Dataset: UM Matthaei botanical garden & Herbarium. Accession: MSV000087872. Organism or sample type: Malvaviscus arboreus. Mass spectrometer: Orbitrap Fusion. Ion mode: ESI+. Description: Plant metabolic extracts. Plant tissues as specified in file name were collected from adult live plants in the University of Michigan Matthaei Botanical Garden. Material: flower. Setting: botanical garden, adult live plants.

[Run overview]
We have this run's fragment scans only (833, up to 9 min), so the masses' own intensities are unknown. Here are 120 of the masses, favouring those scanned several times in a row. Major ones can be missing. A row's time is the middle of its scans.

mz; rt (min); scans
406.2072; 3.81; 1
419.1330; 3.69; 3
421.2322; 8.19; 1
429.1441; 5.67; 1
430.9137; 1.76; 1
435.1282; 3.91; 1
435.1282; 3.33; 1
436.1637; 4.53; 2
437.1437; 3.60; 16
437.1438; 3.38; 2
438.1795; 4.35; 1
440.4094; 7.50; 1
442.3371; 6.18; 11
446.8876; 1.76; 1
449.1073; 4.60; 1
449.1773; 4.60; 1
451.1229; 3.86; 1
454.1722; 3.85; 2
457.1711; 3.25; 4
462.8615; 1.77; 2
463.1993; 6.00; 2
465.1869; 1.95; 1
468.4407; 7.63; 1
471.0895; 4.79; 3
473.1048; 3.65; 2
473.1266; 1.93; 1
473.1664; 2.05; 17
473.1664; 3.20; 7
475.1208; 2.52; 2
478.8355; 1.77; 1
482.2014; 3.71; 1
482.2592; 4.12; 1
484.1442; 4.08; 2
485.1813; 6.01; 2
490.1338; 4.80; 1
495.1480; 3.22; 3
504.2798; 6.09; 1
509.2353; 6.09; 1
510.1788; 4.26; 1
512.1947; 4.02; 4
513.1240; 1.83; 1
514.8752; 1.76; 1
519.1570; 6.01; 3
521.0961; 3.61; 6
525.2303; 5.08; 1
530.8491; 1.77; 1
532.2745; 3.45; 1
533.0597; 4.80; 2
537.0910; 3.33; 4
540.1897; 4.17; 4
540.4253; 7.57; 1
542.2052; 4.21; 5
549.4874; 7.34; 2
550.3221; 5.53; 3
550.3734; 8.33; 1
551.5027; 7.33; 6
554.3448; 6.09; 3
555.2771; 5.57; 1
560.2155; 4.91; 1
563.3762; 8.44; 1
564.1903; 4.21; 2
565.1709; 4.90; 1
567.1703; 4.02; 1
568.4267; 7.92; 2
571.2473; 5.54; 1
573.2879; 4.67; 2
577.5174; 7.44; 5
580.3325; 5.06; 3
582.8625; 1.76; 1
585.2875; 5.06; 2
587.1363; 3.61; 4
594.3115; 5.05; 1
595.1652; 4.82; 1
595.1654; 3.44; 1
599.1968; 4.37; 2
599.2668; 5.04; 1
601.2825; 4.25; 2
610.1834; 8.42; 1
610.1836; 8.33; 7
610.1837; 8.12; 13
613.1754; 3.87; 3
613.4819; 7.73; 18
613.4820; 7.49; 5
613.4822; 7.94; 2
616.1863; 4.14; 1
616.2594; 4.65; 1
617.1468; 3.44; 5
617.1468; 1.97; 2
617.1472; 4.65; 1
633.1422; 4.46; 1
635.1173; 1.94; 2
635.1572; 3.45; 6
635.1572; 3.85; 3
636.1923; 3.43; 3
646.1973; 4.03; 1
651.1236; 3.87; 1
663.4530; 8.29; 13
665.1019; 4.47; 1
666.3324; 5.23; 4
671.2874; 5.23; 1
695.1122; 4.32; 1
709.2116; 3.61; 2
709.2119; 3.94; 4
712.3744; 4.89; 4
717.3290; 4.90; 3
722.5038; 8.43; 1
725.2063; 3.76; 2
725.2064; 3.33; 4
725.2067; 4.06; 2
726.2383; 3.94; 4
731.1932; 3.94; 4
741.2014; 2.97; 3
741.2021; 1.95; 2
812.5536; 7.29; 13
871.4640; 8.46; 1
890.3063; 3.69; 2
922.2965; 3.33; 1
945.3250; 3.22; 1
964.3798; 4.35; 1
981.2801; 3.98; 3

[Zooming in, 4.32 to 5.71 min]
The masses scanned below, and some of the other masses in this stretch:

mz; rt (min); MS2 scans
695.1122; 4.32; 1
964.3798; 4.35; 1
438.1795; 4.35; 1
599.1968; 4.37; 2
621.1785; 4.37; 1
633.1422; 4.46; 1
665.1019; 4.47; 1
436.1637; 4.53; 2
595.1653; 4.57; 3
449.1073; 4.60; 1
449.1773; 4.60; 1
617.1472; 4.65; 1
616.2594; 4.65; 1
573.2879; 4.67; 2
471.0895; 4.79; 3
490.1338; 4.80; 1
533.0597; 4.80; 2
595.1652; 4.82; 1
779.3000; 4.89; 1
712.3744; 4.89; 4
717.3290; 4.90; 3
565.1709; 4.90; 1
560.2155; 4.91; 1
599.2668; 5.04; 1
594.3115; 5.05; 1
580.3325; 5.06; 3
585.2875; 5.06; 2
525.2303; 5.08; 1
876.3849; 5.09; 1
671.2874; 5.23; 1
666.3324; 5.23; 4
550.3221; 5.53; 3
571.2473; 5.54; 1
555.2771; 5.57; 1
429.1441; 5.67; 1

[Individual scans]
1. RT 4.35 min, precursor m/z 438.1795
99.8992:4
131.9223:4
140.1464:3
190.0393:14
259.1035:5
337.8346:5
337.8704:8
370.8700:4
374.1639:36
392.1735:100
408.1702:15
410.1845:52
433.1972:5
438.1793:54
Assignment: Losses from the precursor: CO to 410.1845, CH2O to 408.1702, CH2O2 to 392.1735, CH2O2 + H2O to 374.1639. Formula candidates: C21H29ClN3O5+, score 0.13. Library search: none.

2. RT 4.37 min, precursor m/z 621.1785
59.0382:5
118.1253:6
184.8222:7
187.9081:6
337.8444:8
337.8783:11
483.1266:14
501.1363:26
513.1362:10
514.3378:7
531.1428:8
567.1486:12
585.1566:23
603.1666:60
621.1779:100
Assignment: C27H34NaO15+; most likely C27H34O15 as [M+Na]+. No structure assigned. Likely class: Linear 1,3-diarylpropanoids.
Assigned peaks:
501.1363: C23H26NaO11+
513.1362: C24H26NaO11+
603.1666: C27H32NaO14+ (H2O lost)
621.1779: C27H34NaO15+ (precursor)

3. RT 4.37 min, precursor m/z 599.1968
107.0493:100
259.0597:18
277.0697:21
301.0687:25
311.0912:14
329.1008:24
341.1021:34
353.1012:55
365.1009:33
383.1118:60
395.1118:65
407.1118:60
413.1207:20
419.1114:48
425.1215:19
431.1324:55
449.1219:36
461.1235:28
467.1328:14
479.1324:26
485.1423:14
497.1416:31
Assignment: Appears at about the same time as scan 2, and the two masses fit one molecule, C27H34O15, as [M+Na]+ there and [M+H]+ here. Likely Phloretin + C-Hex, C-Hex, O=C(CCc1ccc(O)cc1)c1c(O)c(C2OC(CO)C(O)C(O)C2O)c(O)c(C2OC(CO)C(O)C(O)C2O)c1O (C27H34O15, [M+H]+). Likely class: Linear 1,3-diarylpropanoids.
Candidates for C27H34O15 [M+H]+, with the chance of each:
Phloretin + C-Hex, C-Hex, O=C(CCc1ccc(O)cc1)c1c(O)c(C2OC(CO)C(O)C(O)C2O)c(O)c(C2OC(CO)C(O)C(O)C2O)c1O: 0.75
O=C(CCc1cc(C2OC(CO)C(O)C(O)C2O)c(O)c(C2OC(CO)C(O)C(O)C2O)c1)c1c(O)cc(O)cc1O: 0.04
something else: 0.21
Assigned peaks:
107.0493: C7H7O+ hydroxybenzyl
259.0597: C14H11O5+
277.0697: C14H13O6+
311.0912: C18H15O5+
329.1008: C18H17O6+
341.1021: C19H17O6+
419.1114: C24H19O7+
431.1324: C22H23O9+
449.1219: C25H21O8+
467.1328: C25H23O9+
479.1324: C26H23O9+
485.1423: C25H25O10+

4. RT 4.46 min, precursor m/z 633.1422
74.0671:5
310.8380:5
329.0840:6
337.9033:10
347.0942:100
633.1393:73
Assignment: Composition C27H30NaO16+; not identified further. Likely class: Flavonoids.
Assigned peaks:
329.0840: C12H18NaO9+
347.0942: C12H20NaO10+
633.1393: C27H30NaO16+ (precursor)

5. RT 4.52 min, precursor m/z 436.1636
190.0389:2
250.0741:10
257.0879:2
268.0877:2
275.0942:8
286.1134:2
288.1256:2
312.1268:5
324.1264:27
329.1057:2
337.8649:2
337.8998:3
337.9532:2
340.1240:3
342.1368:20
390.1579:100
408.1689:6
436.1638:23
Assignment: Losses from the precursor: CH2O2 to 390.1579. Formula candidates: C21H27ClN3O5+, score 0.25. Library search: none.

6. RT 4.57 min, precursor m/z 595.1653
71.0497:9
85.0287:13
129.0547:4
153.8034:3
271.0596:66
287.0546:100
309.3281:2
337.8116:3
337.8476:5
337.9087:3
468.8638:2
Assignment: Composition C27H31O15+; not identified further. Likely class: Flavonoids.
Assigned peaks:
71.0497: C4H7O+
85.0287: C4H5O2+
271.0596: C15H11O5+
287.0546: C15H11O6+

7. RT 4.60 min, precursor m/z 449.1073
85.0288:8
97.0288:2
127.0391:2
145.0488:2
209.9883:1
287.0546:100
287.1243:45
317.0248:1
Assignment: Composition C21H21O11+; not identified further. Likely class: Flavonoids.
Assigned peaks:
85.0288: C4H5O2+
287.0546: C15H11O6+

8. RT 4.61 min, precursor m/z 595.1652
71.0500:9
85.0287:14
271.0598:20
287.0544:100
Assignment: Composition C27H31O15+; not identified further. Likely class: Flavonoids.
Assigned peaks:
71.0500: C4H7O+
85.0287: C4H5O2+
271.0598: C15H11O5+
287.0544: C15H11O6+

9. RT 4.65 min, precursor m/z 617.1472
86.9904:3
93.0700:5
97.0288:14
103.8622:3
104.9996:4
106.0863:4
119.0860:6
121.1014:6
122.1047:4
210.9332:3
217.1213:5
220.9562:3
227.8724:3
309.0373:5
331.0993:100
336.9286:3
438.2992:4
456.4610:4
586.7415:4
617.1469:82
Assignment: Tentatively kaempferol-3-O-rutinoside, CC1OC(OCC2OC(Oc3c(-c4ccc(O)cc4)oc4cc(O)cc(O)c4c3=O)C(O)C(O)C2O)C(O)C(O)C1O or a related isomer (C27H30O15, [M+Na]+). Likely class: Flavonoids.
Candidates for C27H30O15 [M+Na]+, with the chance of each:
kaempferol-3-O-rutinoside, CC1OC(OCC2OC(Oc3c(-c4ccc(O)cc4)oc4cc(O)cc(O)c4c3=O)C(O)C(O)C2O)C(O)C(O)C1O: 0.33
Kaempferol-7-O-neohesperidoside, CC1OC(OC2C(Oc3cc(O)c4c(=O)c(O)c(-c5ccc(O)cc5)oc4c3)OC(CO)C(O)C2O)C(O)C(O)C1O: 0.21
CC1OC(OCC2OC(Oc3cc(O)cc4oc(-c5ccc(O)cc5)c(O)c(=O)c34)C(O)C(O)C2O)C(O)C(O)C1O: 0.03
something else: 0.43
Assigned peaks:
93.0700: C7H9+
97.0288: C5H5O2+
119.0860: C9H11+
121.1014: C9H13+
309.0373: C15H10NaO6+
331.0993: C12H20NaO9+
617.1469: C27H30NaO15+ (precursor)

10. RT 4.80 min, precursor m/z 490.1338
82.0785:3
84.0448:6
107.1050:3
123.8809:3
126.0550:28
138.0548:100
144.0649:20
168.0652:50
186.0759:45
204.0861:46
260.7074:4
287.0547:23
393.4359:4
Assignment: C23H24NO11+; most likely C23H23NO11 as [M+H]+. No structure assigned.
Assigned peaks:
84.0448: C4H6NO+
126.0550: C6H8NO2+
138.0548: C7H8NO2+
144.0649: C6H10NO3+
168.0652: C8H10NO3+
186.0759: C8H12NO4+
204.0861: C8H14NO5+
287.0547: C15H11O6+

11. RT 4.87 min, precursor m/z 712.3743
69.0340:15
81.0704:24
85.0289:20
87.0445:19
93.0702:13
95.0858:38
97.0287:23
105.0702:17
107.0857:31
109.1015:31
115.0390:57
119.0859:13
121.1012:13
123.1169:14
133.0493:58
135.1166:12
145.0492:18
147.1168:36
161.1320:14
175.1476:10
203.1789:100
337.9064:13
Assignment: C32H58NO16+; most likely C32H54O16 as [M+NH4]+. No structure assigned. Likely class: Prenol lipids.
Assigned peaks:
69.0340: C4H5O+
81.0704: C6H9+
85.0289: C4H5O2+
87.0445: C4H7O2+
93.0702: C7H9+
95.0858: C7H11+
97.0287: C5H5O2+
105.0702: C8H9+
107.0857: C8H11+
109.1015: C8H13+
115.0390: C5H7O3+
119.0859: C9H11+
121.1012: C9H13+
123.1169: C9H15+
133.0493: C5H9O4+
135.1166: C10H15+
145.0492: C6H9O4+
147.1168: C11H15+
161.1320: C12H17+
175.1476: C13H19+
203.1789: C15H23+

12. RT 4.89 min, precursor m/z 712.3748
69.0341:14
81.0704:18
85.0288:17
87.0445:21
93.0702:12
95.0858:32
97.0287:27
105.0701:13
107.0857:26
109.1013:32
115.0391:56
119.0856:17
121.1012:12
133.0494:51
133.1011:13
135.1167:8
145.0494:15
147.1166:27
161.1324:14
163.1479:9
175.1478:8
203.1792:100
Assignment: C32H58NO16+; most likely C32H54O16 as [M+NH4]+. No structure assigned. Likely class: Prenol lipids.
Assigned peaks:
69.0341: C4H5O+
81.0704: C6H9+
85.0288: C4H5O2+
87.0445: C4H7O2+
93.0702: C7H9+
95.0858: C7H11+
97.0287: C5H5O2+
105.0701: C8H9+
107.0857: C8H11+
109.1013: C8H13+
115.0391: C5H7O3+
119.0856: C9H11+
121.1012: C9H13+
133.0494: C5H9O4+
133.1011: C10H13+
135.1167: C10H15+
145.0494: C6H9O4+
147.1166: C11H15+
161.1324: C12H17+
163.1479: C12H19+
175.1478: C13H19+
203.1792: C15H23+

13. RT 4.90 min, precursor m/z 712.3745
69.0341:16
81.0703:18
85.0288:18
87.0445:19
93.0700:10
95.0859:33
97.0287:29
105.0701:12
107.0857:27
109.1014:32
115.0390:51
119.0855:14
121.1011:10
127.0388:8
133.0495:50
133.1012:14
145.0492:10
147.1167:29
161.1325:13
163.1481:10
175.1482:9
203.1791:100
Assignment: C32H58NO16+; most likely C32H54O16 as [M+NH4]+. No structure assigned. Likely class: Prenol lipids.
Assigned peaks:
69.0341: C4H5O+
81.0703: C6H9+
85.0288: C4H5O2+
87.0445: C4H7O2+
93.0700: C7H9+
95.0859: C7H11+
97.0287: C5H5O2+
105.0701: C8H9+
107.0857: C8H11+
109.1014: C8H13+
115.0390: C5H7O3+
119.0855: C9H11+
121.1011: C9H13+
127.0388: C6H7O3+
133.0495: C5H9O4+
133.1012: C10H13+
145.0492: C6H9O4+
147.1167: C11H15+
161.1325: C12H17+
163.1481: C12H19+
175.1482: C13H19+
203.1791: C15H23+

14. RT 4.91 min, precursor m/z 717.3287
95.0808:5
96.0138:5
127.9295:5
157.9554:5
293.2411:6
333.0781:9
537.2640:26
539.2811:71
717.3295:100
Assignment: Elutes with scan 11, and together they fit one molecule, C32H54O16, as [M+NH4]+ there and [M+Na]+ here. The ion is then C32H54NaO16+.
Assigned peaks:
333.0781: C11H18NaO10+
539.2811: C26H44NaO10+
717.3295: C32H54NaO16+ (precursor)

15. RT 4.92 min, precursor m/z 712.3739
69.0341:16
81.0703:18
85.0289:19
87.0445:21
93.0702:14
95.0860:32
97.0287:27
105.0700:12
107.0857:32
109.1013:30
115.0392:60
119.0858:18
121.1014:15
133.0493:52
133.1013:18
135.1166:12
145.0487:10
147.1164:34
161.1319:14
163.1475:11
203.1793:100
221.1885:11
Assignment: C32H58NO16+; most likely C32H54O16 as [M+NH4]+. No structure assigned. Likely class: Prenol lipids.
Assigned peaks:
69.0341: C4H5O+
81.0703: C6H9+
85.0289: C4H5O2+
87.0445: C4H7O2+
93.0702: C7H9+
95.0860: C7H11+
97.0287: C5H5O2+
105.0700: C8H9+
107.0857: C8H11+
109.1013: C8H13+
115.0392: C5H7O3+
119.0858: C9H11+
121.1014: C9H13+
133.0493: C5H9O4+
133.1013: C10H13+
135.1166: C10H15+
145.0487: C6H9O4+
147.1164: C11H15+
161.1319: C12H17+
163.1475: C12H19+
203.1793: C15H23+

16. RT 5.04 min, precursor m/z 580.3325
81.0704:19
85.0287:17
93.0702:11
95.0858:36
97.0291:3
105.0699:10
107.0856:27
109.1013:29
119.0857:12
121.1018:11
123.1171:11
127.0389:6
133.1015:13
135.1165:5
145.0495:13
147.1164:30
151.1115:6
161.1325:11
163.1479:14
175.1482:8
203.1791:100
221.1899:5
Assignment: C27H50NO12+; most likely C27H46O12 as [M+NH4]+. No structure assigned. Likely class: Prenol lipids.
Assigned peaks:
81.0704: C6H9+
85.0287: C4H5O2+
93.0702: C7H9+
95.0858: C7H11+
105.0699: C8H9+
107.0856: C8H11+
109.1013: C8H13+
119.0857: C9H11+
121.1018: C9H13+
123.1171: C9H15+
127.0389: C6H7O3+
133.1015: C10H13+
135.1165: C10H15+
145.0495: C6H9O4+
147.1164: C11H15+
151.1115: C10H15O+
161.1325: C12H17+
163.1479: C12H19+
175.1482: C13H19+
203.1791: C15H23+
221.1899: C15H25O+

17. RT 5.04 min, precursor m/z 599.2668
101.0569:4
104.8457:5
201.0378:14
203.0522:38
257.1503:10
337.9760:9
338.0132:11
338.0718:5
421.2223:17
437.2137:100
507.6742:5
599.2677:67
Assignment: C27H44NaO13+; most likely C27H44O13 as [M+Na]+. No structure assigned. Likely class: Prenol lipids.
Assigned peaks:
201.0378: C6H10NaO6+
203.0522: C6H12NaO6+
257.1503: C15H22NaO2+
338.0132: C10H10O13+•
437.2137: C21H34NaO8+
599.2677: C27H44NaO13+ (precursor)

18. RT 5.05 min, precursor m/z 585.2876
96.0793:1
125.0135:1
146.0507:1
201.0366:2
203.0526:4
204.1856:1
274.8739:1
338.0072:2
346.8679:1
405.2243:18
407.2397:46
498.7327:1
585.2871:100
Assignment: Comes out with scan 16, and the two masses fit one molecule, C27H46O12, as [M+NH4]+ there and [M+Na]+ here. That would make the ion C27H46NaO12+.
Assigned peaks:
201.0366: C6H10NaO6+
203.0526: C6H12NaO6+
405.2243: C21H34NaO6+
407.2397: C21H36NaO6+
585.2871: C27H46NaO12+ (precursor)

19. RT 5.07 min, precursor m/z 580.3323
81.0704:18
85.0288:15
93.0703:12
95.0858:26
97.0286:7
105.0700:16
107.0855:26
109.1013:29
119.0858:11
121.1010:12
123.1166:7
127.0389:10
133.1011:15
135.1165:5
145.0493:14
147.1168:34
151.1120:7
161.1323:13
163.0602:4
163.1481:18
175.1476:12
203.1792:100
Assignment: C27H50NO12+; most likely C27H46O12 as [M+NH4]+. No structure assigned. Likely class: Prenol lipids.
Assigned peaks:
81.0704: C6H9+
85.0288: C4H5O2+
93.0703: C7H9+
95.0858: C7H11+
97.0286: C5H5O2+
105.0700: C8H9+
107.0855: C8H11+
109.1013: C8H13+
119.0858: C9H11+
121.1010: C9H13+
123.1166: C9H15+
127.0389: C6H7O3+
133.1011: C10H13+
135.1165: C10H15+
145.0493: C6H9O4+
147.1168: C11H15+
151.1120: C10H15O+
161.1323: C12H17+
163.1481: C12H19+
175.1476: C13H19+
203.1792: C15H23+

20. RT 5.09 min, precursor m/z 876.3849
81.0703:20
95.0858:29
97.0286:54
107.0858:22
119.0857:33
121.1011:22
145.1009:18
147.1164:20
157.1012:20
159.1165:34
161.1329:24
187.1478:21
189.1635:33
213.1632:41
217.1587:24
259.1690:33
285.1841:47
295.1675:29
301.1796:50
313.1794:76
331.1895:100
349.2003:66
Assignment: Fragments with one fitting formula: 161.1329 C12H17+, 159.1165 C12H15+, 157.1012 C12H13+, 147.1164 C11H15+, 145.1009 C11H13+, 121.1011 C9H13+, 119.0857 C9H11+, 107.0858 C8H11+, 97.0286 C5H5O2+, 95.0858 C7H11+, 81.0703 C6H9+. Formula: undetermined. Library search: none.

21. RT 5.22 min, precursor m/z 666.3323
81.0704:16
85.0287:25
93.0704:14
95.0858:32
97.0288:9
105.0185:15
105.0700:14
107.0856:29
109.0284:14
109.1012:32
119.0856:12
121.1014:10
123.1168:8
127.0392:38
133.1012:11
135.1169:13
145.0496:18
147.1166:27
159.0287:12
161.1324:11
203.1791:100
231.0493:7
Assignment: C30H52NO15+; most likely C30H48O15 as [M+NH4]+. No structure assigned.
Assigned peaks:
81.0704: C6H9+
85.0287: C4H5O2+
93.0704: C7H9+
95.0858: C7H11+
97.0288: C5H5O2+
105.0185: C3H5O4+
105.0700: C8H9+
107.0856: C8H11+
109.0284: C6H5O2+
109.1012: C8H13+
119.0856: C9H11+
121.1014: C9H13+
123.1168: C9H15+
127.0392: C6H7O3+
133.1012: C10H13+
135.1169: C10H15+
145.0496: C6H9O4+
147.1166: C11H15+
159.0287: C6H7O5+
161.1324: C12H17+
203.1791: C15H23+
231.0493: C9H11O7+

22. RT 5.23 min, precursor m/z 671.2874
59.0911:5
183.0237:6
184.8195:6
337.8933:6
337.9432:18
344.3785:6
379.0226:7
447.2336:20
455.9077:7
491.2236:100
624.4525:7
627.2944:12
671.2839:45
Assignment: Comes out with scan 21, and the two masses fit one molecule, C30H48O15, as [M+NH4]+ there and [M+Na]+ here. Without that clue: Best ion formula, uncertain: C32H47O15+. A better scan would help confirm this.

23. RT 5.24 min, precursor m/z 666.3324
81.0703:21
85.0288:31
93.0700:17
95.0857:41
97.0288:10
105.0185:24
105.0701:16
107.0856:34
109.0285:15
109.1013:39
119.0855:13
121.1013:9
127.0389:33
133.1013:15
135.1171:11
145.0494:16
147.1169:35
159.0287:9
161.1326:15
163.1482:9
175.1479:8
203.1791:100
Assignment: C30H52NO15+; most likely C30H48O15 as [M+NH4]+. No structure assigned.
Assigned peaks:
81.0703: C6H9+
85.0288: C4H5O2+
93.0700: C7H9+
95.0857: C7H11+
97.0288: C5H5O2+
105.0185: C3H5O4+
105.0701: C8H9+
107.0856: C8H11+
109.0285: C6H5O2+
109.1013: C8H13+
119.0855: C9H11+
121.1013: C9H13+
127.0389: C6H7O3+
133.1013: C10H13+
135.1171: C10H15+
145.0494: C6H9O4+
147.1169: C11H15+
159.0287: C6H7O5+
161.1326: C12H17+
163.1482: C12H19+
175.1479: C13H19+
203.1791: C15H23+

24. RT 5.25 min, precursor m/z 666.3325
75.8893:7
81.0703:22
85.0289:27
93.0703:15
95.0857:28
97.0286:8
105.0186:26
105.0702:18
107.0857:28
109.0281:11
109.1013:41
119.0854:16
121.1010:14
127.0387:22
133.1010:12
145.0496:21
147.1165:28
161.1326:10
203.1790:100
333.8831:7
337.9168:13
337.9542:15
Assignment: C30H52NO15+; most likely C30H48O15 as [M+NH4]+. No structure assigned.
Assigned peaks:
81.0703: C6H9+
85.0289: C4H5O2+
93.0703: C7H9+
95.0857: C7H11+
97.0286: C5H5O2+
105.0186: C3H5O4+
105.0702: C8H9+
107.0857: C8H11+
109.0281: C6H5O2+
109.1013: C8H13+
119.0854: C9H11+
121.1010: C9H13+
127.0387: C6H7O3+
133.1010: C10H13+
145.0496: C6H9O4+
147.1165: C11H15+
161.1326: C12H17+
203.1790: C15H23+

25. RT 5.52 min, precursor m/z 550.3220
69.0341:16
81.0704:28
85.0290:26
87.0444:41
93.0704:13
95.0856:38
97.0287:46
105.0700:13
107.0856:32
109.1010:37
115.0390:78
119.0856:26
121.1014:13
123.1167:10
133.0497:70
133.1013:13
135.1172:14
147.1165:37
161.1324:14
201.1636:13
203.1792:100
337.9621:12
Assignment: C26H48NO11+; most likely C26H44O11 as [M+NH4]+. No structure assigned. Likely class: Prenol lipids.
Assigned peaks:
69.0341: C4H5O+
81.0704: C6H9+
85.0290: C4H5O2+
87.0444: C4H7O2+
93.0704: C7H9+
95.0856: C7H11+
97.0287: C5H5O2+
105.0700: C8H9+
107.0856: C8H11+
109.1010: C8H13+
115.0390: C5H7O3+
119.0856: C9H11+
121.1014: C9H13+
123.1167: C9H15+
133.0497: C5H9O4+
133.1013: C10H13+
135.1172: C10H15+
147.1165: C11H15+
161.1324: C12H17+
201.1636: C15H21+
203.1792: C15H23+

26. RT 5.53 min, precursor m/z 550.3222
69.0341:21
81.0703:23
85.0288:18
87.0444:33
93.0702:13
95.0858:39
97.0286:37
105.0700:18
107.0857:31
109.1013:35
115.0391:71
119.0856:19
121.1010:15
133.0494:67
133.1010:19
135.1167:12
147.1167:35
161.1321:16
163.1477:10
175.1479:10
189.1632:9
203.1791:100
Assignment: C26H48NO11+; most likely C26H44O11 as [M+NH4]+. No structure assigned. Likely class: Prenol lipids.
Assigned peaks:
69.0341: C4H5O+
81.0703: C6H9+
85.0288: C4H5O2+
87.0444: C4H7O2+
93.0702: C7H9+
95.0858: C7H11+
97.0286: C5H5O2+
105.0700: C8H9+
107.0857: C8H11+
109.1013: C8H13+
115.0391: C5H7O3+
119.0856: C9H11+
121.1010: C9H13+
133.0494: C5H9O4+
133.1010: C10H13+
135.1167: C10H15+
147.1167: C11H15+
161.1321: C12H17+
163.1477: C12H19+
175.1479: C13H19+
189.1632: C14H21+
203.1791: C15H23+

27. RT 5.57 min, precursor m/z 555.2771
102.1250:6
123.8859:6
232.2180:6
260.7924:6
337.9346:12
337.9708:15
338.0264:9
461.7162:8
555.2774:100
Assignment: Appears at about the same time as scan 25, and together they fit one molecule, C26H44O11, as [M+NH4]+ there and [M+Na]+ here. The ion is then C26H44NaO11+.

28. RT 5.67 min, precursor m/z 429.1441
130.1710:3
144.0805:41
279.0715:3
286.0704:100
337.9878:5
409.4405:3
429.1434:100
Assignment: Fragments with one fitting formula: 144.0805 C10H10N+. Formula candidates: C25H21N2O5+, score 0.30; C17H25N4O7S+, score 0.10. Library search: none.

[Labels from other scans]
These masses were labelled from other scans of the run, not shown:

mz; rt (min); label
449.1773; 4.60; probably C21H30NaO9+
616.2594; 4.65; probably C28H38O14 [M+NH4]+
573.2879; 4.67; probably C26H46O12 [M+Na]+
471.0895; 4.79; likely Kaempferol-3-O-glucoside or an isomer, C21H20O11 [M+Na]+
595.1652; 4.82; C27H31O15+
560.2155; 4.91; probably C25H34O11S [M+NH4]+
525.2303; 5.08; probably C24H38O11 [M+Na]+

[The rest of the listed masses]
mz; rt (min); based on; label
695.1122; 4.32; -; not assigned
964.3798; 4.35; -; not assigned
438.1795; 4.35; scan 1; not assigned
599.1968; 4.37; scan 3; likely Phloretin + C-Hex, C-Hex, C27H34O15 [M+H]+
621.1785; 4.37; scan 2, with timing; probably [M+Na]+ of the molecule that gives 599.1968 (likely Phloretin + C-Hex, C-Hex)
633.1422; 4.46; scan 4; C27H30NaO16+
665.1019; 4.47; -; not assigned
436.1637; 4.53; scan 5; not assigned
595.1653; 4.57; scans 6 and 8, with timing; probably [M+H]+ of the molecule that gives 617.1472 (tentatively kaempferol-3-O-rutinoside or an isomer)
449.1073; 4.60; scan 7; C21H21O11+
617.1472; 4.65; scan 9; tentatively kaempferol-3-O-rutinoside or an isomer, C27H30O15 [M+Na]+
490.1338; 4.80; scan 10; probably C23H23NO11 [M+H]+
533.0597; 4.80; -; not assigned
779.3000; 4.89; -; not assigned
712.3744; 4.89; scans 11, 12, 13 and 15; probably C32H54O16 [M+NH4]+
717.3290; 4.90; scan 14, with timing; probably [M+Na]+ of the molecule that gives 712.3744 (C32H54O16)
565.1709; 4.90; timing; probably [M+Na]+ of the molecule that gives 560.2155 (C25H34O11S)
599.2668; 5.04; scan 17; probably C27H44O13 [M+Na]+
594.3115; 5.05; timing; probably [M+NH4]+ of the molecule that gives 599.2668 (C27H44O13)
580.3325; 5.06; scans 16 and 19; probably C27H46O12 [M+NH4]+
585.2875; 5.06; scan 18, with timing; probably [M+Na]+ of the molecule that gives 580.3325 (C27H46O12)
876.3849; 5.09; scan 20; not assigned
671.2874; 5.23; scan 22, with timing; tentatively C32H47O15+, though it may just be [M+Na]+ of the molecule that gives 666.3324 (C30H48O15)
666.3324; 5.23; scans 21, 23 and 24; probably C30H48O15 [M+NH4]+
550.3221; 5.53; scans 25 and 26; probably C26H44O11 [M+NH4]+
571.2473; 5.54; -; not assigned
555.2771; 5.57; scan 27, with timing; probably [M+Na]+ of the molecule that gives 550.3221 (C26H44O11)
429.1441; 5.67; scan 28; not assigned

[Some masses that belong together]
- At 4.37 min, 2 masses probably come from one molecule, likely Phloretin + C-Hex, C-Hex (C27H34O15): 599.1968 [M+H]+ and 621.1785 [M+Na]+.
- At 4.65 min, 2 masses probably come from one molecule, tentatively kaempferol-3-O-rutinoside or an isomer (C27H30O15): 617.1472 [M+Na]+ and 595.1653 [M+H]+.
- At 4.89 min, 2 masses probably come from one molecule, C32H54O16: 712.3744 [M+NH4]+ and 717.3290 [M+Na]+.
- At 4.91 min, 2 masses probably come from one molecule, C25H34O11S: 560.2155 [M+NH4]+ and 565.1709 [M+Na]+.
- At 5.04 min, 2 masses probably come from one molecule, C27H44O13: 599.2668 [M+Na]+ and 594.3115 [M+NH4]+.
- At 5.06 min, 2 masses probably come from one molecule, C27H46O12: 580.3325 [M+NH4]+ and 585.2875 [M+Na]+.
- At 5.53 min, 2 masses probably come from one molecule, C26H44O11: 550.3221 [M+NH4]+ and 555.2771 [M+Na]+.